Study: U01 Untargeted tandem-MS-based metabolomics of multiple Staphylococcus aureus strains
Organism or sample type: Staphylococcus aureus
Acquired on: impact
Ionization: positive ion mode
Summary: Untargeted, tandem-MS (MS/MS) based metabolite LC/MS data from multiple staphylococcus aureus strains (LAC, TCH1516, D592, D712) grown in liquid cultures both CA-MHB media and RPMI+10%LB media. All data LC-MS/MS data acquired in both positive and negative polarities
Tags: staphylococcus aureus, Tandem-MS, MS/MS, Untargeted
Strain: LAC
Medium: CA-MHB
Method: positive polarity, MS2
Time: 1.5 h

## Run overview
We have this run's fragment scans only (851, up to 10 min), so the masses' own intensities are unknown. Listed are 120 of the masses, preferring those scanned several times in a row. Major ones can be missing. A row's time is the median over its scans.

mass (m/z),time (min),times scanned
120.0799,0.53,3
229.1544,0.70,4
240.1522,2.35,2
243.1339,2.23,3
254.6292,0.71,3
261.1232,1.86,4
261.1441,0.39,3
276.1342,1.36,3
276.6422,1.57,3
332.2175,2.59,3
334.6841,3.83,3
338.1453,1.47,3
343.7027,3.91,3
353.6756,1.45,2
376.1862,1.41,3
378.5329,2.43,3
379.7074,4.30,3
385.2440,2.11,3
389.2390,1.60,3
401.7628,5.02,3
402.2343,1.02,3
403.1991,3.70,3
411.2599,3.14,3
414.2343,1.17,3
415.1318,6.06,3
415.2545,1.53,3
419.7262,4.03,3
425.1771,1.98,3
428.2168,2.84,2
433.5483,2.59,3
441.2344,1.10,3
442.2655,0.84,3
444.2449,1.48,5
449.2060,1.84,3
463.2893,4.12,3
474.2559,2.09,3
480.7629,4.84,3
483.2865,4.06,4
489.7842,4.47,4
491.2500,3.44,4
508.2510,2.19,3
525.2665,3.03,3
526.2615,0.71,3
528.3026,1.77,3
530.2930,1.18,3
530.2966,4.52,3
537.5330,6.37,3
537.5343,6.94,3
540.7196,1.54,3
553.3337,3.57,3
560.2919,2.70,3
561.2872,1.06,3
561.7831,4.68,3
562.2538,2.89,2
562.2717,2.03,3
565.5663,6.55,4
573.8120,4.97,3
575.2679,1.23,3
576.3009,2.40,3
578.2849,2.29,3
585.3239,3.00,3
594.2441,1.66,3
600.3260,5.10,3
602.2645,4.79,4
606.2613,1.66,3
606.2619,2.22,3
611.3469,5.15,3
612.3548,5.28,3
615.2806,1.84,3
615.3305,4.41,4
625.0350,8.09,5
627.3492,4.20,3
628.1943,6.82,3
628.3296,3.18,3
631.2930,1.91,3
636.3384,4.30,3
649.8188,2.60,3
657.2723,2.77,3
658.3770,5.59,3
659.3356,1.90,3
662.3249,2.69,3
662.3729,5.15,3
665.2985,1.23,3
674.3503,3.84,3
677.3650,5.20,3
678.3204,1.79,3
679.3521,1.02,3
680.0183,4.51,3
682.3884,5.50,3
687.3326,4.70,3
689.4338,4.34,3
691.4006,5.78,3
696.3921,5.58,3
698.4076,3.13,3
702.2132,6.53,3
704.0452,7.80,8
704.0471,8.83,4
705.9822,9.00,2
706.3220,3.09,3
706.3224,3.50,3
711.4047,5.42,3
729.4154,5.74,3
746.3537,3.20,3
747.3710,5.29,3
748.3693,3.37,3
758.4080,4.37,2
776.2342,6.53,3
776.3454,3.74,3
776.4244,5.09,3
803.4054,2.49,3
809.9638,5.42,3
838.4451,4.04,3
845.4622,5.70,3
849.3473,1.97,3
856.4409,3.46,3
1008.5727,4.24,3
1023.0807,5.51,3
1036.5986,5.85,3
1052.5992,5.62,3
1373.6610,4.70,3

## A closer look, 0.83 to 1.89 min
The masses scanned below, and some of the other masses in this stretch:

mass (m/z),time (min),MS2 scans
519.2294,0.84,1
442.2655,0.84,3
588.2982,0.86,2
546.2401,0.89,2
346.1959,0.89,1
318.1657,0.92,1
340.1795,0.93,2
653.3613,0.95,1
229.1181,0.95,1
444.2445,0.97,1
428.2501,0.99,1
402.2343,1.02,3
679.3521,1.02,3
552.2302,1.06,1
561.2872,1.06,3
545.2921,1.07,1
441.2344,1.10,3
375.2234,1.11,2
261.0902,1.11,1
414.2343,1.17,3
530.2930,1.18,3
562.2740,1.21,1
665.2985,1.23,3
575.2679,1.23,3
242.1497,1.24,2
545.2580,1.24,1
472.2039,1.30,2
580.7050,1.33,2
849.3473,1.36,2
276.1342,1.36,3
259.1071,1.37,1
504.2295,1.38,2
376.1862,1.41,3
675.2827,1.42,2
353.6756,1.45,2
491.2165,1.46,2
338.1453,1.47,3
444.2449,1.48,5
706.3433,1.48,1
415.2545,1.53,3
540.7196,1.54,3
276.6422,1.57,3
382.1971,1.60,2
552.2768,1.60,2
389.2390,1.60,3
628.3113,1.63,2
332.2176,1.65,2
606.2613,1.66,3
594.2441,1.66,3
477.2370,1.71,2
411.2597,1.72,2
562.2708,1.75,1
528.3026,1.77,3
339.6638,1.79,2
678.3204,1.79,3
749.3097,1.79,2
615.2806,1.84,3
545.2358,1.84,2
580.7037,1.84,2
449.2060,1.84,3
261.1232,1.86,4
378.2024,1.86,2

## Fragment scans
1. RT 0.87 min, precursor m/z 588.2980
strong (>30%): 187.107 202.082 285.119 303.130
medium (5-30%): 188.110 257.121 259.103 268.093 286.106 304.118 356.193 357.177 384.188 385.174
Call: C24H42N7O10+; most likely C24H41N7O10 as [M+H]+. No structure assigned. Class: Carboxylic acids and derivatives.
Peak formulas, by exact mass:
385.174 C21H25N2O5+
357.177 C15H25N4O6+
356.193 C15H26N5O5+
285.119 C11H17N4O5+
259.103 C9H15N4O5+
187.107 C8H15N2O3+

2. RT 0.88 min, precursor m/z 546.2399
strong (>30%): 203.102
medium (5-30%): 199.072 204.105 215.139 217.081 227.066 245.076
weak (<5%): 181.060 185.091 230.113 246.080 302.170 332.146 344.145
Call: Composition C22H36N5O11+; not identified further.
Peak formulas, by exact mass:
245.076 C9H13N2O6+
227.066 C9H11N2O5+
217.081 C8H13N2O5+
215.139 C10H19N2O3+
203.102 C8H15N2O4+
199.072 C8H11N2O4+
181.060 C8H9N2O3+

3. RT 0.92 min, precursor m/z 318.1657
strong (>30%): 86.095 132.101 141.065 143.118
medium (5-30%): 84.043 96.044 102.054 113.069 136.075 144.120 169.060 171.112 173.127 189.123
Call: C13H24N3O6+; most likely C13H23N3O6 as [M+H]+. No structure assigned.
Peak formulas, by exact mass:
189.123 C8H17N2O3+
173.127 C8H17N2O2+
171.112 C8H15N2O2+
169.060 C7H9N2O3+
143.118 C7H15N2O+
141.065 C6H9N2O2+
136.075 C8H10NO+
132.101 C6H14NO2+
113.069 C5H9N2O+
102.054 C4H8NO2+
96.044 C5H6NO+
86.095 C5H12N+
84.043 C4H6NO+
Possible structures for C13H23N3O6 [M+H]+ (probability):
Glu-Gly-Leu, CC(C)CC(NC(=O)CNC(=O)C(N)CCC(=O)O)C(=O)O (0.17)
Glu-Gly-Ile, CCC(C)C(NC(=O)CNC(=O)C(N)CCC(=O)O)C(=O)O (0.04)
none of these (0.79)

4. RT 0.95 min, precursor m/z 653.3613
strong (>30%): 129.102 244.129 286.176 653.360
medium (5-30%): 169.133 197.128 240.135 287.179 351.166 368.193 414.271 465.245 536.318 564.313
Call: C29H49N8O9+; most likely C29H48N8O9 as [M+H]+. No structure assigned. Class: Polypeptides.
Peak formulas, by exact mass:
653.360 C29H49N8O9+ (precursor)
564.313 C26H42N7O7+ (C3H7NO2 lost)
536.318 C25H42N7O6+
197.128 C10H17N2O2+
169.133 C9H17N2O+
129.102 C6H13N2O+
Possible structures for C29H48N8O9 [M+H]+ (probability):
CC(NC(=O)C(NC(=O)C1CCCN1C(=O)C(CCCCN)NC(=O)C(CCC(N)=O)NC(=O)C1CCC(=O)N1)C(C)C)C(=O)O (in silico) (0.14)
none of these (0.86)

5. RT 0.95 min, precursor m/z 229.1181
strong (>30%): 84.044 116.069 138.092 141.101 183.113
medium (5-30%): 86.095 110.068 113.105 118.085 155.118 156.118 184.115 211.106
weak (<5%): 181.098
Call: Composition C10H17N2O4+; not identified further. Class: Carboxylic acids and derivatives.
Peak formulas, by exact mass:
211.106 C10H15N2O3+ (H2O lost)
183.113 C9H15N2O2+ (CH2O2 lost)
155.118 C8H15N2O+ (C2H2O3 lost)
141.101 C7H13N2O+ (C3H4O3 lost)
138.092 C8H12NO+ (C2H5NO3 lost)
118.085 C5H12NO2+
116.069 C5H10NO2+
113.105 C6H13N2+
86.095 C5H12N+
84.044 C4H6NO+
Possible structures for C10H16N2O4 [M+H]+ (probability):
3-(3,6-dioxo-5-propan-2-ylpiperazin-2-yl)propanoic acid, CC(C)C1NC(=O)C(CCC(=O)O)NC1=O (0.19)
Pyroglutamylvaline, CC(C)C(NC(=O)C1CCC(=O)N1)C(=O)O (0.13)
none of these (0.68)

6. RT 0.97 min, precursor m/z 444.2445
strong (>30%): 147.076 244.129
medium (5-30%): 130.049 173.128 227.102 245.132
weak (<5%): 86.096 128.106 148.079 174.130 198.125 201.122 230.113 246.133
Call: C19H34N5O7+; most likely C19H33N5O7 as [M+H]+. No structure assigned.
Peak formulas, by exact mass:
244.129 C10H18N3O4+
227.102 C10H15N2O4+
173.128 C8H17N2O2+
147.076 C5H11N2O3+
130.049 C5H8NO3+
Possible structures for C19H33N5O7 [M+H]+ (probability):
CCC(C)C(NC(=O)C(N)CO)C(=O)N1CCCC1C(=O)NC(CCC(N)=O)C(=O)O (in silico) (0.13)
CC(C)CC(NC(=O)C(N)CO)C(=O)N1CCCC1C(=O)NC(CCC(N)=O)C(=O)O (in silico) (0.06)
none of these (0.81)

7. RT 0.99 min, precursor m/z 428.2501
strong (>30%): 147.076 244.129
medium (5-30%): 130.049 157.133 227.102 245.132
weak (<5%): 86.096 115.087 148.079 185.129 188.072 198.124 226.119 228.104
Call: C19H34N5O6+; most likely C19H33N5O6 as [M+H]+. No structure assigned. Class: Polypeptides.
Peak formulas, by exact mass:
244.129 C10H18N3O4+
227.102 C10H15N2O4+
157.133 C8H17N2O+
147.076 C5H11N2O3+
130.049 C5H8NO3+
Possible structures for C19H33N5O6 [M+H]+ (probability):
CCC(C)C(NC(=O)C(C)N)C(=O)N1CCCC1C(=O)NC(CCC(N)=O)C(=O)O (in silico) (0.13)
CC(C)CC(NC(=O)C(C)N)C(=O)N1CCCC1C(=O)NC(CCC(N)=O)C(=O)O (in silico) (0.08)
none of these (0.79)

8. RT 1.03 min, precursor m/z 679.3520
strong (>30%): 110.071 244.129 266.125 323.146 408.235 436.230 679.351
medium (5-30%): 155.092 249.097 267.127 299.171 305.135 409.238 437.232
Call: C29H47N10O9+; most likely C29H46N10O9 as [M+H]+. No structure assigned. Class: Polypeptides.
Peak formulas, by exact mass:
679.351 C29H47N10O9+ (precursor)
155.092 C6H11N4O+
110.071 C5H8N3+
Possible structures for C29H46N10O9 [M+H]+ (probability):
CC(C)CC(NC(=O)CNC(=O)C(CCC(N)=O)NC(=O)C(N)Cc1cnc[nH]1)C(=O)N1CCCC1C(=O)NC(CCC(N)=O)C(=O)O (0.46)
CCC(C)C(NC(=O)CNC(=O)C(CCC(N)=O)NC(=O)C(N)Cc1cnc[nH]1)C(=O)N1CCCC1C(=O)NC(CCC(N)=O)C(=O)O (in silico) (0.05)
none of these (0.49)

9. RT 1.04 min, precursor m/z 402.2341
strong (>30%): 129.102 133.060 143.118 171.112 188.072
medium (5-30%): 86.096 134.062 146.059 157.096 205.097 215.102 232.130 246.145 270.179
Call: C17H32N5O6+; most likely C17H31N5O6 as [M+H]+. No structure assigned. Class: Polypeptides.
Peak formulas, by exact mass:
270.179 C13H24N3O3+
215.102 C9H15N2O4+
205.097 C11H13N2O2+
171.112 C8H15N2O2+
157.096 C7H13N2O2+
146.059 C9H8NO+
143.118 C7H15N2O+
133.060 C4H9N2O3+
129.102 C6H13N2O+
86.096 C5H12N+

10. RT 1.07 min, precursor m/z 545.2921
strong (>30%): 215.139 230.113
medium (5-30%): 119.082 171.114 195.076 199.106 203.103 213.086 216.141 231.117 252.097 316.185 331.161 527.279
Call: C23H41N6O9+; most likely C23H40N6O9 as [M+H]+. No structure assigned. Class: Carboxylic acids and derivatives.
Peak formulas, by exact mass:
527.279 C23H39N6O8+ (H2O lost)
331.161 C13H23N4O6+
316.185 C14H26N3O5+
252.097 C11H14N3O4+
230.113 C9H16N3O4+
215.139 C10H19N2O3+
195.076 C9H11N2O3+
119.082 C4H11N2O2+
Possible structures for C23H40N6O9 [M+H]+ (probability):
CC(C)C(NC(=O)C1CCCN1C(=O)C(NC(=O)C(CCC(N)=O)NC(=O)C(N)C(C)O)C(C)O)C(=O)O (in silico) (0.22)
none of these (0.78)

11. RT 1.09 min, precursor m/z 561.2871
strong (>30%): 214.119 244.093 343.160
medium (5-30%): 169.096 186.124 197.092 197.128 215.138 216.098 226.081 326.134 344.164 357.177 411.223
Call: C23H41N6O10+; most likely C23H40N6O10 as [M+H]+. No structure assigned. Class: Carboxylic acids and derivatives.
Peak formulas, by exact mass:
326.134 C14H20N3O6+
244.093 C9H14N3O5+
226.081 C9H12N3O4+
216.098 C8H14N3O4+
215.138 C10H19N2O3+
214.119 C9H16N3O3+
197.128 C10H17N2O2+
197.092 C9H13N2O3+
186.124 C8H16N3O2+
169.096 C8H13N2O2+
Possible structures for C23H40N6O10 [M+H]+ (probability):
CCC(C)C(NC(=O)C(CCC(=O)O)NC(=O)C(CC(N)=O)NC(=O)C(N)C(C)C)C(=O)NC(CO)C(=O)O (in silico) (0.15)
none of these (0.85)

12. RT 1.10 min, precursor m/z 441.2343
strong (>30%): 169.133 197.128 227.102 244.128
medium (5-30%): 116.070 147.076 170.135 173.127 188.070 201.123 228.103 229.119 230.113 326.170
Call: C20H33N4O7+; most likely C20H32N4O7 as [M+H]+. No structure assigned.
Peak formulas, by exact mass:
326.170 C15H24N3O5+
244.128 C10H18N3O4+
230.113 C9H16N3O4+
229.119 C10H17N2O4+
227.102 C10H15N2O4+
201.123 C9H17N2O3+
197.128 C10H17N2O2+
188.070 C11H10NO2+
173.127 C8H17N2O2+
169.133 C9H17N2O+
147.076 C5H11N2O3+
116.070 C5H10NO2+
Possible structures for C20H32N4O7 [M+H]+ (probability):
CC(C)C(NC(=O)C1CCCN1)C(=O)NC(CCC(=O)O)C(=O)N1CCCC1C(=O)O (in silico) (0.14)
none of these (0.86)

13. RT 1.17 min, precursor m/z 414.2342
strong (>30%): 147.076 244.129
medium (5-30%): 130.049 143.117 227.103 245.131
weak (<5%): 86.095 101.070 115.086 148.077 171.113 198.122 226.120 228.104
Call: C18H32N5O6+; most likely C18H31N5O6 as [M+H]+. No structure assigned. Class: Polypeptides.
Peak formulas, by exact mass:
244.129 C10H18N3O4+
227.103 C10H15N2O4+
147.076 C5H11N2O3+
143.117 C7H15N2O+
130.049 C5H8NO3+
Possible structures for C18H31N5O6 [M+H]+ (probability):
CCC(C)C(NC(=O)CN)C(=O)N1CCCC1C(=O)NC(CCC(N)=O)C(=O)O (in silico) (0.11)
CC(C)CC(NC(=O)CN)C(=O)N1CCCC1C(=O)NC(CCC(N)=O)C(=O)O (in silico) (0.05)
none of these (0.84)

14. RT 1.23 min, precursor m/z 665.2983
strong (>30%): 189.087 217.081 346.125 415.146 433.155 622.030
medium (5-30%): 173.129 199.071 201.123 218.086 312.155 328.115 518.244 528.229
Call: C26H45N6O14+; most likely C26H44N6O14 as [M+H]+. No structure assigned. Class: Polypeptides.
Peak formulas, by exact mass:
201.123 C9H17N2O3+

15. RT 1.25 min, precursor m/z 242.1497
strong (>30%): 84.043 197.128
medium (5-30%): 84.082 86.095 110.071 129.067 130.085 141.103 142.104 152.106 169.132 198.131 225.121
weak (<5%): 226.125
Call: C11H20N3O3+; most likely C11H19N3O3 as [M+H]+. No structure assigned. Class: Carboxylic acids and derivatives.
Peak formulas, by exact mass:
225.121 C11H17N2O3+ (NH3 lost)
197.128 C10H17N2O2+ (CH3NO lost)
169.132 C9H17N2O+ (C2H3NO2 lost)
152.106 C9H14NO+ (C2H6N2O2 lost)
130.085 C6H12NO2+
110.071 C5H8N3+
86.095 C5H12N+
84.043 C4H6NO+
Possible structures for C11H19N3O3 [M+H]+ (probability):
CC(C)CC1NC(=O)C(CCC(N)=O)NC1=O (0.51)
3-(5-butan-2-yl-3,6-dioxopiperazin-2-yl)propanamide, CCC(C)C1NC(=O)C(CCC(N)=O)NC1=O (in silico) (0.04)
none of these (0.45)

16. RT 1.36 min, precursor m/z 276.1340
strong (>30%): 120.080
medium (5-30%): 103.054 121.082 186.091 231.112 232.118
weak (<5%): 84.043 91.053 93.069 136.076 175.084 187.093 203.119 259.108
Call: Tentatively Cyclo(S-Phe-S-Gln), NC(=O)CCC1NC(=O)C(Cc2ccccc2)NC1=O or a related isomer (C14H17N3O3, [M+H]+). Class: Carboxylic acids and derivatives.
Peak formulas, by exact mass:
231.112 C13H15N2O2+ (CH3NO lost)
186.091 C12H12NO+ (C2H6N2O2 lost)
120.080 C8H10N+
103.054 C8H7+
84.043 C4H6NO+

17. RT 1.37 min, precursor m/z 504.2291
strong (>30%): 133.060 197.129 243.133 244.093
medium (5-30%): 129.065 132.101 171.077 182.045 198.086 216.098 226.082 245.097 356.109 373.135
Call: C20H34N5O10+; most likely C20H33N5O10 as [M+H]+. No structure assigned.
Peak formulas, by exact mass:
244.093 C9H14N3O5+
243.133 C11H19N2O4+
226.082 C9H12N3O4+
216.098 C8H14N3O4+
198.086 C8H12N3O3+
197.129 C10H17N2O2+
171.077 C7H11N2O3+
133.060 C4H9N2O3+
132.101 C6H14NO2+
129.065 C5H9N2O2+

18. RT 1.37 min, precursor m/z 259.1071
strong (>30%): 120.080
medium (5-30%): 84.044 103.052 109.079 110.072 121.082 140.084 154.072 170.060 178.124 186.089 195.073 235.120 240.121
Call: Elutes with scan 16, and the two masses fit one molecule, C14H17N3O3, as [M+H]+ there and [M+H-NH3]+ here. The ion is then C14H15N2O3+.
Peak formulas, by exact mass:
186.089 C12H12NO+ (C2H3NO2 lost)
170.060 C11H8NO+ (C3H7NO2 lost)
120.080 C8H10N+
84.044 C4H6NO+

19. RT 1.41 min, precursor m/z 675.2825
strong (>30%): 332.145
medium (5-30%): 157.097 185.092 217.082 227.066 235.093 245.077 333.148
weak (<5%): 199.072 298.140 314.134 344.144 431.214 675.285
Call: C27H43N6O14+; most likely C27H42N6O14 as [M+H]+. No structure assigned. Class: Polypeptides.
Peak formulas, by exact mass:
675.285 C27H43N6O14+ (precursor)
314.134 C13H20N3O6+
185.092 C8H13N2O3+
157.097 C7H13N2O2+

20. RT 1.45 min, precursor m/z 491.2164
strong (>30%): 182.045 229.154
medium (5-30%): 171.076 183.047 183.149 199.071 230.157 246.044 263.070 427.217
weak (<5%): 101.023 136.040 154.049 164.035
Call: C20H35N4O8S+; most likely C20H34N4O8S as [M+H]+. No structure assigned. Class: Polypeptides.
Peak formulas, by exact mass:
229.154 C11H21N2O3+
199.071 C8H11N2O4+
183.149 C10H19N2O+
182.045 C8H8NO4+
171.076 C7H11N2O3+
164.035 C8H6NO3+
154.049 C7H8NO3+
136.040 C7H6NO2+
101.023 C4H5O3+

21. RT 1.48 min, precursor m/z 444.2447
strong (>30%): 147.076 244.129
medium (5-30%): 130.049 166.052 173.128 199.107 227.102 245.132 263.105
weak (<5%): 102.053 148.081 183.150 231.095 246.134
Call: C19H34N5O7+; most likely C19H33N5O7 as [M+H]+. No structure assigned.
Peak formulas, by exact mass:
244.129 C10H18N3O4+
227.102 C10H15N2O4+
199.107 C9H15N2O3+
173.128 C8H17N2O2+
147.076 C5H11N2O3+
130.049 C5H8NO3+
Possible structures for C19H33N5O7 [M+H]+ (probability):
CCC(C)C(NC(=O)C(N)CO)C(=O)N1CCCC1C(=O)NC(CCC(N)=O)C(=O)O (in silico) (0.13)
CC(C)CC(NC(=O)C(N)CO)C(=O)N1CCCC1C(=O)NC(CCC(N)=O)C(=O)O (in silico) (0.06)
none of these (0.81)

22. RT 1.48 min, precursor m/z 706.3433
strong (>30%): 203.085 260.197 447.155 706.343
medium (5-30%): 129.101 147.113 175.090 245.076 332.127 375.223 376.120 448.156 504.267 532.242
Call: C29H52N7O11S+; most likely C29H51N7O11S as [M+H]+. No structure assigned. Class: Polypeptides.
Peak formulas, by exact mass:
706.343 C29H52N7O11S+ (precursor)
260.197 C12H26N3O3+
175.090 C7H15N2OS+
147.113 C6H15N2O2+
129.101 C6H13N2O+

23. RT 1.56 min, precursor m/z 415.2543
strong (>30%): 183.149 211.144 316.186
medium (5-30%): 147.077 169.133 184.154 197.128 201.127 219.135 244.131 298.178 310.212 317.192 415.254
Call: C19H35N4O6+; most likely C19H34N4O6 as [M+H]+. No structure assigned. Class: Polypeptides.
Peak formulas, by exact mass:
415.254 C19H35N4O6+ (precursor)
316.186 C14H26N3O5+ (C5H9NO lost)
310.212 C16H28N3O3+
211.144 C11H19N2O2+
201.127 C14H17O+
197.128 C10H17N2O2+
183.149 C10H19N2O+
169.133 C9H17N2O+

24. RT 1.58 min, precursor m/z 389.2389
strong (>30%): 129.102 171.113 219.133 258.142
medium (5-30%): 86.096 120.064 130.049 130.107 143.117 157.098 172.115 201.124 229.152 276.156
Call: C17H33N4O6+; most likely C17H32N4O6 as [M+H]+. No structure assigned. Class: Polypeptides.
Peak formulas, by exact mass:
258.142 C11H20N3O4+
229.152 C11H21N2O3+
219.133 C9H19N2O4+
201.124 C9H17N2O3+
171.113 C8H15N2O2+
143.117 C7H15N2O+
130.049 C5H8NO3+
129.102 C6H13N2O+
120.064 C4H10NO3+
86.096 C5H12N+
Possible structures for C17H32N4O6 [M+H]+ (probability):
CC(C)CC(N)C(=O)NCC(=O)NC(C(=O)NC(C(=O)O)C(C)O)C(C)C (in silico) (0.07)
CCC(C)C(N)C(=O)NCC(=O)NC(C(=O)NC(C(=O)O)C(C)O)C(C)C (in silico) (0.06)
none of these (0.87)

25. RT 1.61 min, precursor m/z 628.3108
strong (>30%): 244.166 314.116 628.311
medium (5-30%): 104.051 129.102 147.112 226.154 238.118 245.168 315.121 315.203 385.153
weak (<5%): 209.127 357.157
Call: C27H46N7O8S+; most likely C27H45N7O8S as [M+H]+. No structure assigned. Class: Polypeptides.
Peak formulas, by exact mass:
628.311 C27H46N7O8S+ (precursor)
385.153 C16H25N4O5S+
238.118 C11H16N3O3+
226.154 C11H20N3O2+
147.112 C6H15N2O2+
129.102 C6H13N2O+
104.051 C4H10NS+
Possible structures for C27H45N7O8S [M+H]+ (probability):
CSCCC(NC(=O)C(C)NC(=O)C1CCC(=O)N1)C(=O)NC(C)C(=O)N1CCCC1C(=O)NC(CCCCN)C(=O)O (in silico) (0.20)
none of these (0.80)

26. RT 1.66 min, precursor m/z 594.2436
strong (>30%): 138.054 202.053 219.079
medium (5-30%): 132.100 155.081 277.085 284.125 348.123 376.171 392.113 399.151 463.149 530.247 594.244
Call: C23H40N5O11S+; most likely C23H39N5O11S as [M+H]+. No structure assigned.
Peak formulas, by exact mass:
594.244 C23H40N5O11S+ (precursor)
392.113 C14H22N3O8S+
155.081 C7H11N2O2+
138.054 C7H8NO2+

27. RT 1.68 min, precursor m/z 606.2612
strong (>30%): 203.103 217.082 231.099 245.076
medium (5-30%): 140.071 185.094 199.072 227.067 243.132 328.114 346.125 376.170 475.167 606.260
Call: C24H40N5O13+; most likely C24H39N5O13 as [M+H]+. No structure assigned.
Peak formulas, by exact mass:
606.260 C24H40N5O13+ (precursor)
346.125 C13H20N3O8+
245.076 C9H13N2O6+
243.132 C11H19N2O4+
227.067 C9H11N2O5+
217.082 C8H13N2O5+
203.103 C8H15N2O4+
140.071 C7H10NO2+

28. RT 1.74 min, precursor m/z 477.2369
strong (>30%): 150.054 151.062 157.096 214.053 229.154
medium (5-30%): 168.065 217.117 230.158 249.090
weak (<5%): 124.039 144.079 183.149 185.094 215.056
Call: C20H37N4O7S+; most likely C20H36N4O7S as [M+H]+. No structure assigned. Class: Polypeptides.
Peak formulas, by exact mass:
229.154 C11H21N2O3+
217.117 C9H17N2O4+
214.053 C9H12NO3S+
168.065 C8H10NO3+
157.096 C7H13N2O2+
150.054 C8H8NO2+
144.079 C10H10N+
Possible structures for C20H36N4O7S [M+H]+ (probability):
CCC(C)C(NC(=O)C1CCCN1C(=O)C(CCS(C)=O)NC(=O)C(N)C(C)O)C(=O)O (in silico) (0.08)
CC(C)CC(NC(=O)C1CCCN1C(=O)C(CCS(C)=O)NC(=O)C(N)C(C)O)C(=O)O (in silico) (0.03)
none of these (0.89)

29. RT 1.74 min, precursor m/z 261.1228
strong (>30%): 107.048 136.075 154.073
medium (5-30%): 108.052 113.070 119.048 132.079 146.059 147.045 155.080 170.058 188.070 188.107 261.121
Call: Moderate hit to cyclo(tyrosyl-prolyl), O=C1NC(Cc2ccc(O)cc2)C(=O)N2CCCC12; C14H16N2O3 as [M+H]+. The formula is firmer than the structure. Belongs to Organic acids and derivatives / Carboxylic acids and derivatives.
Peak formulas, by exact mass:
261.121 C14H17N2O3+ (precursor)
188.107 C12H14NO+ (C2H3NO2 lost)
155.080 C7H11N2O2+
136.075 C8H10NO+
119.048 C8H7O+
113.070 C5H9N2O+
107.048 C7H7O+

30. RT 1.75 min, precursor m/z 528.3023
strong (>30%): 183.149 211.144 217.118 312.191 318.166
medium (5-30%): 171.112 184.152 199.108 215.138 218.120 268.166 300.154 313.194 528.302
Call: C24H42N5O8+; most likely C24H41N5O8 as [M+H]+. No structure assigned. Class: Polypeptides.
Peak formulas, by exact mass:
528.302 C24H42N5O8+ (precursor)
312.191 C15H26N3O4+
300.154 C13H22N3O5+
217.118 C9H17N2O4+
215.138 C10H19N2O3+
211.144 C11H19N2O2+
199.108 C9H15N2O3+
183.149 C10H19N2O+
171.112 C8H15N2O2+
Possible structures for C24H41N5O8 [M+H]+ (probability):
CC(C)CC(NC(=O)C1CCCN1)C(=O)NC(C(=O)N1CCCC1C(=O)NC(C(=O)O)C(C)O)C(C)O (in silico) (0.13)
CCC(C)C(NC(=O)C1CCCN1)C(=O)NC(C(=O)N1CCCC1C(=O)NC(C(=O)O)C(C)O)C(C)O (in silico) (0.05)
none of these (0.82)

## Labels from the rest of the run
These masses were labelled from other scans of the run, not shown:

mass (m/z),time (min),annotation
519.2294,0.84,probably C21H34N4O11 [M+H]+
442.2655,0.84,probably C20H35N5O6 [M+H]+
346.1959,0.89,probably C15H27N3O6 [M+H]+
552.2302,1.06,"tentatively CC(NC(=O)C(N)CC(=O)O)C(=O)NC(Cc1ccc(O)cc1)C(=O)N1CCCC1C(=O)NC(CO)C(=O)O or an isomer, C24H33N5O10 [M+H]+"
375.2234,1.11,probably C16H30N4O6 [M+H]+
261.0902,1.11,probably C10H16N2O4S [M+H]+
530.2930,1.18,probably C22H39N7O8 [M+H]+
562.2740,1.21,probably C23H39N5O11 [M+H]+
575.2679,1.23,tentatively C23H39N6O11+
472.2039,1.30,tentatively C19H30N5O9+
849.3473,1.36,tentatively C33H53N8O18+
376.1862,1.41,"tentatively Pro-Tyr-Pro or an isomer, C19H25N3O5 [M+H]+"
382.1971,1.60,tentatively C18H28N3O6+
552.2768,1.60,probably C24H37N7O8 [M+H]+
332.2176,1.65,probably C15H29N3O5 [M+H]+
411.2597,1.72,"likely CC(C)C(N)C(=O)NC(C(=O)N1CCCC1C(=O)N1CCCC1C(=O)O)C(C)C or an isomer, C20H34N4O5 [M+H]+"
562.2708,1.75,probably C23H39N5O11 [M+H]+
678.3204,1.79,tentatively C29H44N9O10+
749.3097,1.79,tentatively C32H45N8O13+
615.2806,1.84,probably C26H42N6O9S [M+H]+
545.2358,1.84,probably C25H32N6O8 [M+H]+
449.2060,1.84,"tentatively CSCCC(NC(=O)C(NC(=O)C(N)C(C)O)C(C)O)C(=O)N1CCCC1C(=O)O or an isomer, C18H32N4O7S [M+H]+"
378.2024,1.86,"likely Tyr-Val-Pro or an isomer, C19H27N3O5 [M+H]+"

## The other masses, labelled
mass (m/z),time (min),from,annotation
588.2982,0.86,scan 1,probably C24H41N7O10 [M+H]+
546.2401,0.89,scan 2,C22H36N5O11+
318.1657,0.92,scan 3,probably C13H23N3O6 [M+H]+
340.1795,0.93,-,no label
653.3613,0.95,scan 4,probably C29H48N8O9 [M+H]+
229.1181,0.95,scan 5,C10H17N2O4+
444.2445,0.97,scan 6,probably C19H33N5O7 [M+H]+
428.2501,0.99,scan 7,probably C19H33N5O6 [M+H]+
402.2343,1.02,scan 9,probably C17H31N5O6 [M+H]+
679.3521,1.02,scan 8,probably C29H46N10O9 [M+H]+
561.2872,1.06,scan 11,probably C23H40N6O10 [M+H]+
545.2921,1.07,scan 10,probably C23H40N6O9 [M+H]+
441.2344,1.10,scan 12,probably C20H32N4O7 [M+H]+
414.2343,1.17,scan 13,probably C18H31N5O6 [M+H]+
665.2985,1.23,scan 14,probably C26H44N6O14 [M+H]+
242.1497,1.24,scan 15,probably C11H19N3O3 [M+H]+
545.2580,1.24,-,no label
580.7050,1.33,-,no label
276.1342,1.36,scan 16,"tentatively Cyclo(S-Phe-S-Gln) or an isomer, C14H17N3O3 [M+H]+"
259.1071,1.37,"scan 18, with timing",probably [M+H-NH3]+ of the molecule that gives 276.1342 (tentatively Cyclo(S-Phe-S-Gln) or an isomer)
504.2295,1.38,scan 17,probably C20H33N5O10 [M+H]+
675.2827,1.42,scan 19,probably C27H42N6O14 [M+H]+
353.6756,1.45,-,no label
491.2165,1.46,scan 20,probably C20H34N4O8S [M+H]+
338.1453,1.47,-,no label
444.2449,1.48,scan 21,probably C19H33N5O7 [M+H]+
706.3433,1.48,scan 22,probably C29H51N7O11S [M+H]+
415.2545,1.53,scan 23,probably C19H34N4O6 [M+H]+
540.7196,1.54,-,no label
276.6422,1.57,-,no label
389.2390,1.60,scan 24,probably C17H32N4O6 [M+H]+
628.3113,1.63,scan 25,probably C27H45N7O8S [M+H]+
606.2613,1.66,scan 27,probably C24H39N5O13 [M+H]+
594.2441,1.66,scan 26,probably C23H39N5O11S [M+H]+
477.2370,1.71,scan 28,probably C20H36N4O7S [M+H]+
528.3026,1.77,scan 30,probably C24H41N5O8 [M+H]+
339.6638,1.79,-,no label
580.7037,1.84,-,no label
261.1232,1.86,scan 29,"tentatively cyclo(tyrosyl-prolyl) or an isomer, C14H16N2O3 [M+H]+"

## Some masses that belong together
- At 1.36 min, 2 masses probably come from one molecule, tentatively Cyclo(S-Phe-S-Gln) or an isomer (C14H17N3O3): 276.1342 [M+H]+ and 259.1071 [M+H-NH3]+.